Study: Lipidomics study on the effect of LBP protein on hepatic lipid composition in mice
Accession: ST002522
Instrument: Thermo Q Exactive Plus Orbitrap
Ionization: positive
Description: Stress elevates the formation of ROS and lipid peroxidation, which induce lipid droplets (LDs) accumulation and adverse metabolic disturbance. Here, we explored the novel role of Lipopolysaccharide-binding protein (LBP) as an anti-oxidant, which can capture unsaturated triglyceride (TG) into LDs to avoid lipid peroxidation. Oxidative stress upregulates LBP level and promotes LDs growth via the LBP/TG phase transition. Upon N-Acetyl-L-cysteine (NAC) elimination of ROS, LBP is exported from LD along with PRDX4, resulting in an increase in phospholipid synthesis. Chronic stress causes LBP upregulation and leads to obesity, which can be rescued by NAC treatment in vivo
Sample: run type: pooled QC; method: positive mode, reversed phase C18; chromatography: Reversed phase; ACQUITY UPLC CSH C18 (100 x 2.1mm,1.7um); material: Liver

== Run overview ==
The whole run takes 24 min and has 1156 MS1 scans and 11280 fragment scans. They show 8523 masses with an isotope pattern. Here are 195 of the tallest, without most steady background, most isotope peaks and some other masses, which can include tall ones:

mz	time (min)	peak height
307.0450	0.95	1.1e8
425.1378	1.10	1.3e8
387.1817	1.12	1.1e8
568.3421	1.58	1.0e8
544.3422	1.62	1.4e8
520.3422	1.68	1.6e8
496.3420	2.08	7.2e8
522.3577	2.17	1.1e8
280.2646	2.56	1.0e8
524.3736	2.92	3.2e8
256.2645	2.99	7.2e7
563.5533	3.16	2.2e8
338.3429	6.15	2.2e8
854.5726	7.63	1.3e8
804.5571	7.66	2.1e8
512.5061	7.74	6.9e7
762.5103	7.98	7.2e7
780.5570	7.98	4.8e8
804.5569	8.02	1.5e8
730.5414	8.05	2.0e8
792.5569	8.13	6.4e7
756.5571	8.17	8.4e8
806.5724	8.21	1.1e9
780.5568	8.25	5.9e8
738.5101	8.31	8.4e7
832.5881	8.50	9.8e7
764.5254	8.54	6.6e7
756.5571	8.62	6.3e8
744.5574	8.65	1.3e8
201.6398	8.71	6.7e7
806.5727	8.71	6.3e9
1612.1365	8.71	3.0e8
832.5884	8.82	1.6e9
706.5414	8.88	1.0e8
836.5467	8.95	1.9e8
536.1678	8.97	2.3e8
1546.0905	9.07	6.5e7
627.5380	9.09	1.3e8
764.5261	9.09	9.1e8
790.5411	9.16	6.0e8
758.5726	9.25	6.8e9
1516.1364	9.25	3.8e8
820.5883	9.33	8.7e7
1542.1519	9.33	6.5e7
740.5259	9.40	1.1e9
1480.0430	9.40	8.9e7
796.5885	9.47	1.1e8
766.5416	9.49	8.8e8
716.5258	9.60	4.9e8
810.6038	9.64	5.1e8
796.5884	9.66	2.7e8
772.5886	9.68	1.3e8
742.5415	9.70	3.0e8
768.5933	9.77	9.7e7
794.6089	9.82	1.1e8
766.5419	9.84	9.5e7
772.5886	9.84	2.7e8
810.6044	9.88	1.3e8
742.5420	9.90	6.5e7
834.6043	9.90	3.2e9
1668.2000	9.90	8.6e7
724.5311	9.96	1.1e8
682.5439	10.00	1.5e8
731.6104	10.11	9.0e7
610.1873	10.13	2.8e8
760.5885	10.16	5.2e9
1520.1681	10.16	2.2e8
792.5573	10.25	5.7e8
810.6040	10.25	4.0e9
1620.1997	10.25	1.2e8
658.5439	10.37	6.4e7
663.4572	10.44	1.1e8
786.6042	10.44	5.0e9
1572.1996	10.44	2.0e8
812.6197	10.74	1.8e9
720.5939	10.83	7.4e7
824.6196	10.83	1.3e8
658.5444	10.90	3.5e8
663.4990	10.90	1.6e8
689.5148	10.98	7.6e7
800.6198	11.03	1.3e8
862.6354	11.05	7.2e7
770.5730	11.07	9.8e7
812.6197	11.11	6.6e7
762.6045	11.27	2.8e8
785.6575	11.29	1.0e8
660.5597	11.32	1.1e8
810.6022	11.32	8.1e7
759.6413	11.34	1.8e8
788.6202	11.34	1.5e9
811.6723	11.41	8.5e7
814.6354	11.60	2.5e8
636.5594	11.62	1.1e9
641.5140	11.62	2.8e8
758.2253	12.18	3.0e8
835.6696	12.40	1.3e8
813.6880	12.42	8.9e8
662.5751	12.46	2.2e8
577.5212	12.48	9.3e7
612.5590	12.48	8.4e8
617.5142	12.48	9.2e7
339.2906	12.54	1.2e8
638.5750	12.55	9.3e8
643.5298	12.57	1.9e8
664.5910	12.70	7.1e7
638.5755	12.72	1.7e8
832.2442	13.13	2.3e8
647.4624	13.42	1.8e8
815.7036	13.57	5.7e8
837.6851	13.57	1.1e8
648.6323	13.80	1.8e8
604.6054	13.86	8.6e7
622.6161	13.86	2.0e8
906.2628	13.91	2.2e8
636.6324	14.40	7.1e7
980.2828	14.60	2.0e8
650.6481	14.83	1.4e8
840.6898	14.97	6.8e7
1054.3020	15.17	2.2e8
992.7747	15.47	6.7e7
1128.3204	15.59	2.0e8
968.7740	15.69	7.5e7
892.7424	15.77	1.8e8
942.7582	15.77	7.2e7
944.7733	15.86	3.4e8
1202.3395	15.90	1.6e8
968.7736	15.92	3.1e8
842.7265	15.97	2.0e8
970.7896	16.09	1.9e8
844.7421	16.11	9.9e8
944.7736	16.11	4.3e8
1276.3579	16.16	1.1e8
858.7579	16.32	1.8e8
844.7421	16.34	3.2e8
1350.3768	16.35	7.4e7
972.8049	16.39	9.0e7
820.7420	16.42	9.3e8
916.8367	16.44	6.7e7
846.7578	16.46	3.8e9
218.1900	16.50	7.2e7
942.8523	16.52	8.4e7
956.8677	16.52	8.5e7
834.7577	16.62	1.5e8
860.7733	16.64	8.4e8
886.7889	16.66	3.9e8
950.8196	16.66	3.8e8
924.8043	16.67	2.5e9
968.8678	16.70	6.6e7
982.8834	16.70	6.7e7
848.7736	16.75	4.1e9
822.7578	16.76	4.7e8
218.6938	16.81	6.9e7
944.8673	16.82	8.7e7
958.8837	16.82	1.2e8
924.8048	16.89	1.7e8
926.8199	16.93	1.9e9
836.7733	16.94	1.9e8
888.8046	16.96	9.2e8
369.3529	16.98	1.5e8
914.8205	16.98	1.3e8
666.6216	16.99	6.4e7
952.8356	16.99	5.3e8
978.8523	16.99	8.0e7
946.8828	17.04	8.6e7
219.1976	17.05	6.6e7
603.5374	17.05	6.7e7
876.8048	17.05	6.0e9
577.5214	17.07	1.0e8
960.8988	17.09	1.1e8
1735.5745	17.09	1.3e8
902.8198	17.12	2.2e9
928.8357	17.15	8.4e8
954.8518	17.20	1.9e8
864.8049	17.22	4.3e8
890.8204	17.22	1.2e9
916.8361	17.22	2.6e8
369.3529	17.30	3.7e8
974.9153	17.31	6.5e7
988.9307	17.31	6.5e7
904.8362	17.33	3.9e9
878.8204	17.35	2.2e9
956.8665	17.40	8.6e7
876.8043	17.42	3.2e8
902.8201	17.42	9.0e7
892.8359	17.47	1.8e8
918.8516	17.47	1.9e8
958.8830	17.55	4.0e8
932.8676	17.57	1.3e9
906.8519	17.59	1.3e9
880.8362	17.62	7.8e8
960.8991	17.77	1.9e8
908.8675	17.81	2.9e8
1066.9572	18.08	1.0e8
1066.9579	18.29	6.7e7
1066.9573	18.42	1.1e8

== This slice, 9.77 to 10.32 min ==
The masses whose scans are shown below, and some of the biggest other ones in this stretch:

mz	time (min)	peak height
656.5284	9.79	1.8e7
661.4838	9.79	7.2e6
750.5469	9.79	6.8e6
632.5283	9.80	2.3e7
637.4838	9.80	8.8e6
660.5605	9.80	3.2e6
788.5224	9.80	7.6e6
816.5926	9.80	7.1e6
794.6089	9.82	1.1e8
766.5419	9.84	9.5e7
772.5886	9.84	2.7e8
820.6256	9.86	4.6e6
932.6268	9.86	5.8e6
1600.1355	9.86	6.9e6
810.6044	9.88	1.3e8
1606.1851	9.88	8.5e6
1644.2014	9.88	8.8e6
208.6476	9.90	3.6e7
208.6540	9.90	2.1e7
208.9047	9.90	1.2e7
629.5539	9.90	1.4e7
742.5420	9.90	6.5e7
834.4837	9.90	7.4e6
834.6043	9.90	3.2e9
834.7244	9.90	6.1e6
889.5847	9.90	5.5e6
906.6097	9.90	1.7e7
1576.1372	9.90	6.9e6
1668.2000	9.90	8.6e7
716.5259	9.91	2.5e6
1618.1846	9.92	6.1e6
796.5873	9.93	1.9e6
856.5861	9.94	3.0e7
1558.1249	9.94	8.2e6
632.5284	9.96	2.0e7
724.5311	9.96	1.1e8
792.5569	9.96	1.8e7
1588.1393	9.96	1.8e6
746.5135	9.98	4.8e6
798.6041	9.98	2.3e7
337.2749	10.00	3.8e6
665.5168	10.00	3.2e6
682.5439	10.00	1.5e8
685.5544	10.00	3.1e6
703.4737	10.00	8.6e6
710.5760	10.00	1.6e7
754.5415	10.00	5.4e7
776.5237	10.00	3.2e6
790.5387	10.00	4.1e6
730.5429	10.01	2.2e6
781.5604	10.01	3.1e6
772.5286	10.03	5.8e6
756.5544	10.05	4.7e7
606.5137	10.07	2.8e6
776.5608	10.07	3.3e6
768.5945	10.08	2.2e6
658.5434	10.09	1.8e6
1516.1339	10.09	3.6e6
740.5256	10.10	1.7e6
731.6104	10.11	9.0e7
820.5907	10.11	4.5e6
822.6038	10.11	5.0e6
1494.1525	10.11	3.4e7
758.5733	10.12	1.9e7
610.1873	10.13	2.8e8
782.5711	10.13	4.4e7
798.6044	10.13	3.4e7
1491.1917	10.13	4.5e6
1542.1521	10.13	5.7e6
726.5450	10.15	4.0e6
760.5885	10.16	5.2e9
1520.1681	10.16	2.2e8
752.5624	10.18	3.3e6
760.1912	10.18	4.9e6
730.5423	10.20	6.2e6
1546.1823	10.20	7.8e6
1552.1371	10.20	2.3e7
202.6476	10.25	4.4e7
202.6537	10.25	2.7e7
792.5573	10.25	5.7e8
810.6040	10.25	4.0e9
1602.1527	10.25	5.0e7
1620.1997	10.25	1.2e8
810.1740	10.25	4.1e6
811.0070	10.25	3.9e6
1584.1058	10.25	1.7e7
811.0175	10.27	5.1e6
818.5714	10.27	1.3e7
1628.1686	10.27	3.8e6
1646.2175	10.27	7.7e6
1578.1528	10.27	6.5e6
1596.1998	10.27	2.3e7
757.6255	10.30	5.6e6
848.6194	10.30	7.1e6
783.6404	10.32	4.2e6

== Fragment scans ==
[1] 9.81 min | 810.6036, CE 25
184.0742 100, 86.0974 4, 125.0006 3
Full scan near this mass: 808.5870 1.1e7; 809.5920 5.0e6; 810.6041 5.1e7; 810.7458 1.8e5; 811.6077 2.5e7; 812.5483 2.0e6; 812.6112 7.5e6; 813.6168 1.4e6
Ion C46H85NO8P+, likely [M+H]+ of C46H84NO8P; structure open.
Peak assignments: 184.0742: C5H15NO4P+ | 86.0974: C5H12N+

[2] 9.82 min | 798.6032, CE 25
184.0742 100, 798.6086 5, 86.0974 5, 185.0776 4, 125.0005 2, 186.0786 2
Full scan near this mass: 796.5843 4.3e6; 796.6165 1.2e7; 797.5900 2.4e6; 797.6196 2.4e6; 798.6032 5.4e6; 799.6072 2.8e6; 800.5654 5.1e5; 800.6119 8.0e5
Ion formula C45H85NO8P+; adduct and structure open. Class: Glycerophospholipids.
Peak assignments: 798.6086: C45H85NO8P+ (precursor) | 184.0742: C5H15NO4P+ | 86.0974: C5H12N+

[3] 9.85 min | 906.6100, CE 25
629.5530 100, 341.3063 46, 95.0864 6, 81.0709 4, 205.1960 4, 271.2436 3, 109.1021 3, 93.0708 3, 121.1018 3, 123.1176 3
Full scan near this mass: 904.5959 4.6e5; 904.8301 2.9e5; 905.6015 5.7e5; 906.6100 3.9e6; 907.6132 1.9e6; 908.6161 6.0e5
Fragments are those of a phosphatidylinositol. Mass fits PI 38:3, C47H85O13P, as [M+NH4]+.
Peak assignments: 629.5530: C41H73O4+ | 95.0864: C7H11+ | 81.0709: C6H9+

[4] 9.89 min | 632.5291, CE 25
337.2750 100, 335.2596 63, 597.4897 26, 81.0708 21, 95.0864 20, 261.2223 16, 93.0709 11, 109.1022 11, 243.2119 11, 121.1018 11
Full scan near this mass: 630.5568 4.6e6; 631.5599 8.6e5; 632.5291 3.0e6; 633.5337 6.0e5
Fragments are those of a diacylglycerol. Mass fits DG 18:2_18:3, C39H66O5, as [M+NH4]+.
Peak assignments: 335.2596: C21H35O3+ | 243.2119: C18H27+ | 109.1022: C8H13+ | 95.0864: C7H11+ | 93.0709: C7H9+ | 81.0708: C6H9+

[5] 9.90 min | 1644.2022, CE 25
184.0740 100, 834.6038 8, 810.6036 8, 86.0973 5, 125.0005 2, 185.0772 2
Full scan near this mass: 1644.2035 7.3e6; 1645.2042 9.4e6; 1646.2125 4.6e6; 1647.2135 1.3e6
Ion C94H169N2O16P2+, likely [2M+H]+ of C47H84NO8P; structure open. Class: Glycerophospholipids. Another ion of the same compound would help confirm this.
Peak assignments: 184.0740: C5H15NO4P+ | 86.0973: C5H12N+

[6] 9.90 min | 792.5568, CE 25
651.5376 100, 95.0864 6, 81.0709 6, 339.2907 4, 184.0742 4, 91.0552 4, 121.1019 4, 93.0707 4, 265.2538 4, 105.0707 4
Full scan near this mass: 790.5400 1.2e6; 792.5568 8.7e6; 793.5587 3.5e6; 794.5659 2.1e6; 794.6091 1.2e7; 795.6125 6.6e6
[M+H]+ of PE 40:6, C45H78NO8P (rule-based lipid annotation).
Peak assignments: 95.0864: C7H11+ | 91.0552: C7H7+ | 81.0709: C6H9+

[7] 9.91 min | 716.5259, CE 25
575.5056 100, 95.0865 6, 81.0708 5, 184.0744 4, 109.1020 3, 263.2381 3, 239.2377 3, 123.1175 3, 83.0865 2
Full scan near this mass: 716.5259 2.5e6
phosphatidylethanolamine; PE 34:2; C39H74NO8P; [M+H]+.
Peak assignments: 95.0865: C7H11+ | 81.0708: C6H9+

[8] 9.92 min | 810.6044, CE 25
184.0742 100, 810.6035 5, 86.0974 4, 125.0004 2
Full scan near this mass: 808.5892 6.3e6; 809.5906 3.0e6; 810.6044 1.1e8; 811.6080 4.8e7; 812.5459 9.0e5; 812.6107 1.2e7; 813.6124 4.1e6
Ion C46H85NO8P+, likely [M+H]+ of C46H84NO8P; structure open. Class: Glycerophospholipids.
Peak assignments: 810.6035: C46H85NO8P+ (precursor) | 184.0742: C5H15NO4P+ | 86.0974: C5H12N+

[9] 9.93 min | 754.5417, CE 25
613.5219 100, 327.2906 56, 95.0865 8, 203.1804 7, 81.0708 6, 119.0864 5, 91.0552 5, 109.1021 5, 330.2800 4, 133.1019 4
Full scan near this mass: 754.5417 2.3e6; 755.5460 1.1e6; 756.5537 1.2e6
phosphatidylethanolamine; PE 37:4; C42H76NO8P; [M+H]+.
Peak assignments: 613.5219: C40H69O4+ | 203.1804: C15H23+ | 133.1019: C10H13+ | 119.0864: C9H11+ | 109.1021: C8H13+ | 95.0865: C7H11+ | 91.0552: C7H7+ | 81.0708: C6H9+

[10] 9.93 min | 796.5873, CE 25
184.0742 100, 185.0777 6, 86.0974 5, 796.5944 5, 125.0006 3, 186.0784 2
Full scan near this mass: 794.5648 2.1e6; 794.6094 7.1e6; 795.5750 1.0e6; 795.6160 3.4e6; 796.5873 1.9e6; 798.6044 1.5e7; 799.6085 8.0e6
Ion formula C45H83NO8P+; adduct and structure open. Class: Glycerophospholipids.
Peak assignments: 796.5944: C45H83NO8P+ (precursor) | 184.0742: C5H15NO4P+ | 86.0974: C5H12N+

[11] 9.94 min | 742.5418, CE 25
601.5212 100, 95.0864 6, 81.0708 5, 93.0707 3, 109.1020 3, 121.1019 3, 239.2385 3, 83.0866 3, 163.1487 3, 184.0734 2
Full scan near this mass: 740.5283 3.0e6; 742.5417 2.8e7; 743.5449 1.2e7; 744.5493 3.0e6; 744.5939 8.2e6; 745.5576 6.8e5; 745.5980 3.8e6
Lipid: PE 36:3 (C41H76NO8P, [M+H]+).
Peak assignments: 95.0864: C7H11+ | 81.0708: C6H9+

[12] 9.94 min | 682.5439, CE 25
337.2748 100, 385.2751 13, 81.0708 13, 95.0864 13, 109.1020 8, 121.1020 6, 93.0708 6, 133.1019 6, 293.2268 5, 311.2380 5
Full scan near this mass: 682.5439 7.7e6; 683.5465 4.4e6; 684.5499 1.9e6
diacylglycerol; DG 18:2_22:6; C43H68O5; [M+NH4]+. Chain lengths come from the fragments; sn-positions and double-bond positions are open.
Peak assignments: 133.1019: C10H13+ | 109.1020: C8H13+ | 95.0864: C7H11+ | 93.0708: C7H9+ | 81.0708: C6H9+

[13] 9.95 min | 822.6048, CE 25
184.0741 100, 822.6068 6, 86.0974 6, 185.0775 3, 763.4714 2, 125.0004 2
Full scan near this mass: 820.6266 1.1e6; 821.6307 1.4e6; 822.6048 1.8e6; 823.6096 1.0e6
Ion formula C47H85NO8P+; adduct and structure open. Class: Glycerophospholipids.
Peak assignments: 822.6068: C47H85NO8P+ (precursor) | 184.0741: C5H15NO4P+ | 86.0974: C5H12N+

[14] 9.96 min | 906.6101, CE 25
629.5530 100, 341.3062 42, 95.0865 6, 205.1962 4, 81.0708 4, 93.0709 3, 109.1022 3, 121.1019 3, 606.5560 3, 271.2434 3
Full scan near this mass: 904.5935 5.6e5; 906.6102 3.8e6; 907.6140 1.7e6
Level 3: PI 38:3 | C47H85O13P | [M+NH4]+.
Peak assignments: 629.5530: C41H73O4+ | 205.1962: C15H25+ | 95.0865: C7H11+ | 81.0708: C6H9+

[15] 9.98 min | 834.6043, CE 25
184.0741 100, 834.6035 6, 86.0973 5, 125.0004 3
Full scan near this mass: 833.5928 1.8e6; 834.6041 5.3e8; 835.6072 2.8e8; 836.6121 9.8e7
Ion C48H85NO8P+, likely [M+H]+ of C48H84NO8P; structure open. Class: Glycerophospholipids.
Peak assignments: 834.6035: C48H85NO8P+ (precursor) | 184.0741: C5H15NO4P+ | 86.0973: C5H12N+

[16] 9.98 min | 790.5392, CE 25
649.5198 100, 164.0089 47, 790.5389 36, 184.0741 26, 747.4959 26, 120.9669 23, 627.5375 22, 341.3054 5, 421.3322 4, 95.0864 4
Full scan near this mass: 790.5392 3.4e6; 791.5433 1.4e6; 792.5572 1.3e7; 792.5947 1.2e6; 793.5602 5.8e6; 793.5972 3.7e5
Ion formula probably C43H78NNaO8P+. A better scan would help confirm this.
Peak assignments: 790.5389: C43H78NNaO8P+ (precursor) | 649.5198: C41H70NaO4+ | 164.0089: C2H8NNaO4P+

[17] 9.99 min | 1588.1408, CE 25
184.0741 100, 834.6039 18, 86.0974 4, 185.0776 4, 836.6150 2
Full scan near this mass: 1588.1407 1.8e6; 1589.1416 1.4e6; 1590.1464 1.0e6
A weak lead: PE 40:5, C45H80NO8P, [2M+H]+. Another ion of the same compound would help confirm this.
Peak assignments: 184.0741: C5H15NO4P+ | 86.0974: C5H12N+

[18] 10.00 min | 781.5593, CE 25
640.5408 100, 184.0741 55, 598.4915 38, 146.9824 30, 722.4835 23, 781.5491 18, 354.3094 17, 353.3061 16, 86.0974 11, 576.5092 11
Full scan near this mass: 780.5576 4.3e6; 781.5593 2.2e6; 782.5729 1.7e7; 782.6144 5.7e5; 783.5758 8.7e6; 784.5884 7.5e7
Ion formula probably C44H79NO8P+. Class: Glycerophospholipids. What was isolated is the M+1 isotope of that ion.

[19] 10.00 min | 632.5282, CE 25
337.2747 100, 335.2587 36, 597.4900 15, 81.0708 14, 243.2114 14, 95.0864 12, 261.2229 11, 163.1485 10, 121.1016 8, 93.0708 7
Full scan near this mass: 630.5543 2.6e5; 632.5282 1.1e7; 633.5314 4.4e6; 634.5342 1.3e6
Fragments are those of a diacylglycerol. Mass fits DG 18:2_18:3, C39H66O5, as [M+NH4]+. Double-bond positions are not determined.
Peak assignments: 261.2229: C18H29O+ | 163.1485: C12H19+ | 95.0864: C7H11+ | 93.0708: C7H9+ | 81.0708: C6H9+

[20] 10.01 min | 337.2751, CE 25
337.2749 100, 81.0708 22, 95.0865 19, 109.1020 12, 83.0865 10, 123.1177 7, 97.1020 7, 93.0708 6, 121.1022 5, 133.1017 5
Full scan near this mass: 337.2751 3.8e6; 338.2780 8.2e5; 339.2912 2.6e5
Ion formula C21H37O3+; adduct and structure open. Possibly formed in the source.
Peak assignments: 337.2749: C21H37O3+ (precursor) | 133.1017: C10H13+ | 123.1177: C9H15+ | 109.1020: C8H13+ | 97.1020: C7H13+ | 95.0865: C7H11+ | 93.0708: C7H9+ | 83.0865: C6H11+ | 81.0708: C6H9+

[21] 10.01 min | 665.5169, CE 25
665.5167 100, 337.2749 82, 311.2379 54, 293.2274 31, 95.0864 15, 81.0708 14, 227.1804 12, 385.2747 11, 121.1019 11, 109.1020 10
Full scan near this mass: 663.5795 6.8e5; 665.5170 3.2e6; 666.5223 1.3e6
Elutes with scan 12, and the two masses fit one molecule, C43H68O5, as [M+NH4]+ there and [M+H]+ here. That would make the ion C43H69O5+.

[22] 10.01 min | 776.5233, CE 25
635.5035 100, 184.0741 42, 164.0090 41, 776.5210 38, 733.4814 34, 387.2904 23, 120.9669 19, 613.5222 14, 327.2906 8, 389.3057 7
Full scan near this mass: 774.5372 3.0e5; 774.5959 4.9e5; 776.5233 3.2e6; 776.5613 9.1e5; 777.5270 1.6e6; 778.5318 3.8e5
Elutes with scan 9, and the two masses fit one molecule, C42H76NO8P, as [M+H]+ there and [M+Na]+ here. That would make the ion C42H76NNaO8P+.
Peak assignments: 776.5210: C42H76NNaO8P+ (precursor) | 733.4814: C40H71NaO8P+ | 389.3057: C23H42NaO3+ | 387.2904: C23H40NaO3+ | 164.0090: C2H8NNaO4P+

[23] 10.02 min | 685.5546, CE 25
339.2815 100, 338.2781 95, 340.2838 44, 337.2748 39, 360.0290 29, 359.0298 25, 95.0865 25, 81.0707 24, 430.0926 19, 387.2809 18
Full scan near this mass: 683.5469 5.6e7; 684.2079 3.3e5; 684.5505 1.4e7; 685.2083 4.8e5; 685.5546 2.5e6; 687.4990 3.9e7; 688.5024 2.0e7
Ion formula probably C42H73N2O5+. Another ion of the same compound would help confirm this.

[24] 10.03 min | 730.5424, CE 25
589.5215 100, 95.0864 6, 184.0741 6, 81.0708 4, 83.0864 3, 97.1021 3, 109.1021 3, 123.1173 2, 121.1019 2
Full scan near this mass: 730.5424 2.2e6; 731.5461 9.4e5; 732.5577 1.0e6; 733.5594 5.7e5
Ion formula C40H77NO8P+; adduct and structure open. Class: Glycerophospholipids.
Peak assignments: 589.5215: C38H69O4+ | 184.0741: C5H15NO4P+ | 95.0864: C7H11+ | 81.0708: C6H9+

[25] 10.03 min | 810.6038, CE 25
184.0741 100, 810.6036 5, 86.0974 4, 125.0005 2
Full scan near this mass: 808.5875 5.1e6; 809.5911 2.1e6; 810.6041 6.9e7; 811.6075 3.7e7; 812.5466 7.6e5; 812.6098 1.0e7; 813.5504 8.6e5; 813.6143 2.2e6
Ion C46H85NO8P+, likely [M+H]+ of C46H84NO8P; structure open. Class: Glycerophospholipids.
Peak assignments: 810.6036: C46H85NO8P+ (precursor) | 184.0741: C5H15NO4P+ | 86.0974: C5H12N+

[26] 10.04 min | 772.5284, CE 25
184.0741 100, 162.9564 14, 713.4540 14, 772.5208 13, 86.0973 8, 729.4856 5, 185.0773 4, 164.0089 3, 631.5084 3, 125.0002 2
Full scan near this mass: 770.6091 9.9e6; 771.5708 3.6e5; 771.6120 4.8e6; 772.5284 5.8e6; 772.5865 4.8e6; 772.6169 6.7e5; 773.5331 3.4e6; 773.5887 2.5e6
Ion formula probably C43H76NNaO7P+. Class: Glycerophospholipids. A better scan would help confirm this.
Peak assignments: 86.0973: C5H12N+

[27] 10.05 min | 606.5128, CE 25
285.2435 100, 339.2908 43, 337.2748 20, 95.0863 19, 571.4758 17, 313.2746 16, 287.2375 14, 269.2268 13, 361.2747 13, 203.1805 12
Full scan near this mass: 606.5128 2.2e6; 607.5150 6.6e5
[M+NH4]+ of DG 34:4, C37H64O5 (rule-based lipid annotation).
Peak assignments: 571.4758: C37H63O4+ | 339.2908: C21H39O3+ | 203.1805: C15H23+ | 95.0863: C7H11+

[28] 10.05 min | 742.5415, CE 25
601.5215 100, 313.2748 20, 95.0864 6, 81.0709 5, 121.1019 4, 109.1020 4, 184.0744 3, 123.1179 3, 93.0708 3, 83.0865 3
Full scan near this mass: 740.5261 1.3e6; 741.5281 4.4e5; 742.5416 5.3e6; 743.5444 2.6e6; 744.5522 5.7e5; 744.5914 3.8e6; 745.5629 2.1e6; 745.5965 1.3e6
PE 36:3, C41H76NO8P, [M+H]+; phosphatidylethanolamine by its class-specific fragments.
Peak assignments: 601.5215: C39H69O4+ | 95.0864: C7H11+ | 81.0709: C6H9+

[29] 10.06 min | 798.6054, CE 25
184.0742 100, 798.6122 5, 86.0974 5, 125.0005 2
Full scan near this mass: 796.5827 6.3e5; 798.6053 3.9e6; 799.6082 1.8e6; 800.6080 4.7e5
Ion formula C45H85NO8P+; adduct and structure open. Class: Glycerophospholipids.
Peak assignments: 798.6122: C45H85NO8P+ (precursor) | 184.0742: C5H15NO4P+ | 86.0974: C5H12N+

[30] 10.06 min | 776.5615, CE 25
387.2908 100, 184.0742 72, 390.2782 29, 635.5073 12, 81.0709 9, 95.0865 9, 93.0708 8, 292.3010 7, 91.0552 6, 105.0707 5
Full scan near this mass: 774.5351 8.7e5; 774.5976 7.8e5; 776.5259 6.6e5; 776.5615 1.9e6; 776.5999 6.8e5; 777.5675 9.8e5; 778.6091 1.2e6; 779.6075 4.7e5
Ion formula C45H79NO7P+; adduct and structure open. Class: Glycerophospholipids.
Peak assignments: 390.2782: C24H38O4+• | 184.0742: C5H15NO4P+ | 105.0707: C8H9+ | 95.0865: C7H11+ | 93.0708: C7H9+ | 91.0552: C7H7+ | 81.0709: C6H9+

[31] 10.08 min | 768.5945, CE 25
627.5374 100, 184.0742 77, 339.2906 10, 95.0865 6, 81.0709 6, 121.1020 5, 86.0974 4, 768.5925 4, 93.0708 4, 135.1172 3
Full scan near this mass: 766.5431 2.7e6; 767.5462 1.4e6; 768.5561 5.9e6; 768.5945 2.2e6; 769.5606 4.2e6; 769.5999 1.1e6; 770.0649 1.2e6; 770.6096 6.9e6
Ion C44H83NO7P+, likely [M+H]+ of C44H82NO7P; structure open. Class: Glycerophospholipids.
Peak assignments: 768.5925: C44H83NO7P+ (precursor) | 627.5374: C41H71O4+ | 184.0742: C5H15NO4P+ | 95.0865: C7H11+ | 86.0974: C5H12N+ | 81.0709: C6H9+

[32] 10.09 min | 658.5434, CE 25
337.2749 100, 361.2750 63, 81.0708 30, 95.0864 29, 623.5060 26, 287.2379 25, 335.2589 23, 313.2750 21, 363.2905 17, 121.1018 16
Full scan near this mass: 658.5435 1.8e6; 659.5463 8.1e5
Lipid: DG 18:2_20:4 (C41H68O5, [M+NH4]+).
Peak assignments: 623.5060: C41H67O4+ | 95.0864: C7H11+ | 81.0708: C6H9+

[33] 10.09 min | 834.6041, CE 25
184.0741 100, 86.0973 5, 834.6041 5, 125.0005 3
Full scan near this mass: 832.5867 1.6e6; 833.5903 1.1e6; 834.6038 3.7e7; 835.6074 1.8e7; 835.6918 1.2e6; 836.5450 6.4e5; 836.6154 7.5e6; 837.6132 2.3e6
Ion C48H85NO8P+, likely [M+H]+ of C48H84NO8P; structure open. Class: Glycerophospholipids.
Peak assignments: 834.6041: C48H85NO8P+ (precursor) | 184.0741: C5H15NO4P+ | 86.0973: C5H12N+

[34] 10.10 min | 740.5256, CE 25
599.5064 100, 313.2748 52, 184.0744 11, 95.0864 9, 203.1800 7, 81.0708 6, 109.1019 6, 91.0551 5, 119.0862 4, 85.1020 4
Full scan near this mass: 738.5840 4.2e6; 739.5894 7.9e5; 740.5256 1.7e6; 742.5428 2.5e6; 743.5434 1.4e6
Ion formula C41H75NO8P+; adduct and structure open. Class: Glycerophospholipids.
Peak assignments: 599.5064: C39H67O4+ | 184.0744: C5H15NO4P+ | 119.0862: C9H11+ | 109.1019: C8H13+ | 95.0864: C7H11+ | 91.0551: C7H7+ | 85.1020: C6H13+ | 81.0708: C6H9+

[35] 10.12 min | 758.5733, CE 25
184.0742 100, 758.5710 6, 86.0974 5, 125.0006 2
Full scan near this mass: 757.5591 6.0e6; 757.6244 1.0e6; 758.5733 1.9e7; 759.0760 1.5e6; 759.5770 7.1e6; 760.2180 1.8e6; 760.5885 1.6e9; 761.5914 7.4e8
[M+H]+ of PC 34:2, C42H80NO8P.
Peak assignments: 758.5710: C42H81NO8P+ (precursor) | 184.0742: C5H15NO4P+ | 86.0974: C5H12N+

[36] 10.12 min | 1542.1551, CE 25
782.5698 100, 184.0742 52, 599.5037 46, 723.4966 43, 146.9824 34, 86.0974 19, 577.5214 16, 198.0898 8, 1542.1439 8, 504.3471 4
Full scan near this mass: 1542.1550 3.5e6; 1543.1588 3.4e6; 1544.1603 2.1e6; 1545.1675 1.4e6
Ion formula probably C84H164N2NaO16P2+. Another ion of the same compound would help confirm this. Some main peaks are unassigned, so the spectrum may be mixed.

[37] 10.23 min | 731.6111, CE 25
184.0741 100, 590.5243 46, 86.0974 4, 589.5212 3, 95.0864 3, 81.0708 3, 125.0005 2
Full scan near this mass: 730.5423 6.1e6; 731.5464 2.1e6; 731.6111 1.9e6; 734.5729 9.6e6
Ion formula C41H84N2O6P+; adduct and structure open. Class: Sphingolipids.
Peak assignments: 184.0741: C5H15NO4P+ | 86.0974: C5H12N+

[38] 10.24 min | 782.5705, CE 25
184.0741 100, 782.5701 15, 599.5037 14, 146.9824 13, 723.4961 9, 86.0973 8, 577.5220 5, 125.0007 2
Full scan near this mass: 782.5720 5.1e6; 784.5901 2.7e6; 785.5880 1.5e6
Ion formula C42H82NNaO8P+; adduct and structure open. Class: Glycerophospholipids.
Peak assignments: 782.5701: C42H82NNaO8P+ (precursor) | 599.5037: C37H68NaO4+ | 146.9824: C2H5NaO4P+ | 86.0973: C5H12N+

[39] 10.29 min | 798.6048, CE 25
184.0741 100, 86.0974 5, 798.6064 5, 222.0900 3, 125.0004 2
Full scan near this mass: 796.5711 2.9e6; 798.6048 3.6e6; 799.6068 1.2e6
Ion formula probably C45H85NO8P+.
Peak assignments: 798.6064: C45H85NO8P+ (precursor) | 184.0741: C5H15NO4P+ | 86.0974: C5H12N+

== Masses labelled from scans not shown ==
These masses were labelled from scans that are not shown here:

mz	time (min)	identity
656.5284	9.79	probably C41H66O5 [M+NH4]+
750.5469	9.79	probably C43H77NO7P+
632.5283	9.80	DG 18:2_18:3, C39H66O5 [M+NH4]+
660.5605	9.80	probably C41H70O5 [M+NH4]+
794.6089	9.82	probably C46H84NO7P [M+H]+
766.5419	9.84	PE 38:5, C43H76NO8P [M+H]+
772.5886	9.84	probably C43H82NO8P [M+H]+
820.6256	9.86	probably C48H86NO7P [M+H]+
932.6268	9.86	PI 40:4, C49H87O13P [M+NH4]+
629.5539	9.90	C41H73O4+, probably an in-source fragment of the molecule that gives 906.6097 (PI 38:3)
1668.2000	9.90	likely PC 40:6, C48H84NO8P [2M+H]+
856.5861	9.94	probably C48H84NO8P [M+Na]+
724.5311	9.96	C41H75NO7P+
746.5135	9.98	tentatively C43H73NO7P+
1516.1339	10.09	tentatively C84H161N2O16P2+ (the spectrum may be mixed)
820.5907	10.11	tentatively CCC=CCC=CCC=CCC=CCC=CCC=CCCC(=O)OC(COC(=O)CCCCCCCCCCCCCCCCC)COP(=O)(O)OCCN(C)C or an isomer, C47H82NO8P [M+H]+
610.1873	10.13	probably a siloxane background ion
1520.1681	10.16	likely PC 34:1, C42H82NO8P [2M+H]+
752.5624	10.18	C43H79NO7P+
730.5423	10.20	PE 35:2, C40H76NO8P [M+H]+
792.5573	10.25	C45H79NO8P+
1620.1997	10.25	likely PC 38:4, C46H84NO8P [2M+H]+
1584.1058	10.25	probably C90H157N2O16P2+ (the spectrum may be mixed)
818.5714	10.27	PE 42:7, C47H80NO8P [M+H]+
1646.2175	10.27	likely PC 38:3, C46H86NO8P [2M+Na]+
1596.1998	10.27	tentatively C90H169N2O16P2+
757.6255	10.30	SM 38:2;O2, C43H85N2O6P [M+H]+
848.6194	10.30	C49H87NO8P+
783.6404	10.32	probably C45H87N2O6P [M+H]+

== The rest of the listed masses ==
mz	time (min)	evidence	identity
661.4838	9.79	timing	probably [M+Na]+ of the molecule that gives 656.5284 (C41H66O5)
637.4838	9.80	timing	probably [M+Na]+ of the molecule that gives 632.5283 (DG 18:2_18:3)
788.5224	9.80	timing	probably [M+Na]+ of the molecule that gives 766.5419 (PE 38:5)
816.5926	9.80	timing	probably [M+Na]+ of the molecule that gives 794.6089 (C46H84NO7P)
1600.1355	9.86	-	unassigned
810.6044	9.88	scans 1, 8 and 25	probably C46H84NO8P [M+H]+
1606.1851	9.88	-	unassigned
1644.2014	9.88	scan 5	probably C47H84NO8P [2M+H]+
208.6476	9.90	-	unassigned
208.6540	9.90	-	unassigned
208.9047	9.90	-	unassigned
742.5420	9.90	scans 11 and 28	PE 36:3, C41H76NO8P [M+H]+
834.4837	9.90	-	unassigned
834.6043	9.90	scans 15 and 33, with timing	probably [M+H]+ of the molecule that gives 1668.2000 (likely PC 40:6)
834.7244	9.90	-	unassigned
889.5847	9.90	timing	probably [M+H]+ of the molecule that gives 906.6097 (PI 38:3)
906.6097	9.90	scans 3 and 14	PI 38:3, C47H85O13P [M+NH4]+
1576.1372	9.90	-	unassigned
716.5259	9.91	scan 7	PE 34:2, C39H74NO8P [M+H]+
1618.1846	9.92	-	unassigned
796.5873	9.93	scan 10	C45H83NO8P+
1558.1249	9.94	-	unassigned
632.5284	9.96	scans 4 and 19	DG 18:2_18:3, C39H66O5 [M+NH4]+
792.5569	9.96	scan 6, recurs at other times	PE 40:6, C45H78NO8P [M+H]+ (perhaps background, or a peak's tail)
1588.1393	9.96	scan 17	tentatively PE 40:5, C45H80NO8P [2M+H]+
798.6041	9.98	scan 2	C45H85NO8P+
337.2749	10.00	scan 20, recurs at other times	C21H37O3+ (perhaps background, or a peak's tail)
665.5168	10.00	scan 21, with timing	probably [M+H]+ of the molecule that gives 682.5439 (DG 18:2_22:6)
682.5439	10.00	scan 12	DG 18:2_22:6, C43H68O5 [M+NH4]+
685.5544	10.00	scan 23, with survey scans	probably an isotope peak of 682.5439, and not the ion that its scan alone suggests
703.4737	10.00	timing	probably [M+K]+ of the molecule that gives 682.5439 (DG 18:2_22:6)
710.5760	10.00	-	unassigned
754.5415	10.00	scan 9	PE 37:4, C42H76NO8P [M+H]+
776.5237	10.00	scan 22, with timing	probably [M+Na]+ of the molecule that gives 754.5415 (PE 37:4)
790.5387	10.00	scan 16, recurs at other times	tentatively C43H78NNaO8P+ (perhaps background, or a peak's tail)
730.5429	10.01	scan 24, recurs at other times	C40H77NO8P+ (perhaps background, or a peak's tail)
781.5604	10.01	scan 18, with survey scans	probably an isotope peak of 780.5571
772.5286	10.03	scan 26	tentatively C43H76NNaO7P+
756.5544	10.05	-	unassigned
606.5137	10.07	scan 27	DG 34:4, C37H64O5 [M+NH4]+
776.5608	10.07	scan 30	C45H79NO7P+
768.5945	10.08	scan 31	probably C44H82NO7P [M+H]+
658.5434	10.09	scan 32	DG 18:2_20:4, C41H68O5 [M+NH4]+
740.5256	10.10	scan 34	C41H75NO8P+
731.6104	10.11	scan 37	C41H84N2O6P+
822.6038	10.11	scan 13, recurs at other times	C47H85NO8P+ (perhaps background, or a peak's tail)
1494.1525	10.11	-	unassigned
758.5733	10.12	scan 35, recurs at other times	PC 34:2, C42H80NO8P [M+H]+ (perhaps background, or a peak's tail)
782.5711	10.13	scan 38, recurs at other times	C42H82NNaO8P+ (perhaps background, or a peak's tail)
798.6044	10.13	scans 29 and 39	C45H85NO8P+
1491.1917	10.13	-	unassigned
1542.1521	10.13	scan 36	tentatively C84H164N2NaO16P2+ (the spectrum may be mixed)
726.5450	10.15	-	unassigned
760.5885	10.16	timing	probably [M+H]+ of the molecule that gives 1520.1681 (likely PC 34:1)
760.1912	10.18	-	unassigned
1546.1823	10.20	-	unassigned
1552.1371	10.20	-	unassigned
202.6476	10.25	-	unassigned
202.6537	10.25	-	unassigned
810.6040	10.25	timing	probably [M+H]+ of the molecule that gives 1620.1997 (likely PC 38:4)
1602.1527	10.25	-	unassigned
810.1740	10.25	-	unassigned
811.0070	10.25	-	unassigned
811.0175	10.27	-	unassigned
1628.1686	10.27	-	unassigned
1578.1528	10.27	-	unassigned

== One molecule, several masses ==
- At 9.79 min, 2 masses probably come from one molecule, C41H66O5: 656.5284 [M+NH4]+ and 661.4838 [M+Na]+.
- At 9.80 min, 2 masses probably come from one molecule, DG 18:2_18:3 (C39H66O5): 632.5283 [M+NH4]+ and 637.4838 [M+Na]+.
- At 9.82 min, 2 masses probably come from one molecule, C46H84NO7P: 794.6089 [M+H]+ and 816.5926 [M+Na]+.
- At 9.84 min, 2 masses probably come from one molecule, PE 38:5 (C43H76NO8P): 766.5419 [M+H]+ and 788.5224 [M+Na]+.
- At 9.90 min, 3 masses probably come from one molecule, PI 38:3 (C47H85O13P): 906.6097 [M+NH4]+, 889.5847 [M+H]+ and 629.5539 fragment.
- At 9.90 min, 2 masses probably come from one molecule, likely PC 40:6 (C48H84NO8P): 1668.2000 [2M+H]+ and 834.6043 [M+H]+.
- At 10.00 min, 3 masses probably come from one molecule, DG 18:2_22:6 (C43H68O5): 682.5439 [M+NH4]+, 665.5168 [M+H]+ and 703.4737 [M+K]+.
- At 10.00 min, 2 masses probably come from one molecule, PE 37:4 (C42H76NO8P): 754.5415 [M+H]+ and 776.5237 [M+Na]+.
- At 10.16 min, 2 masses probably come from one molecule, likely PC 34:1 (C42H82NO8P): 1520.1681 [2M+H]+ and 760.5885 [M+H]+.
- At 10.25 min, 2 masses probably come from one molecule, likely PC 38:4 (C46H84NO8P): 1620.1997 [2M+H]+ and 810.6040 [M+H]+.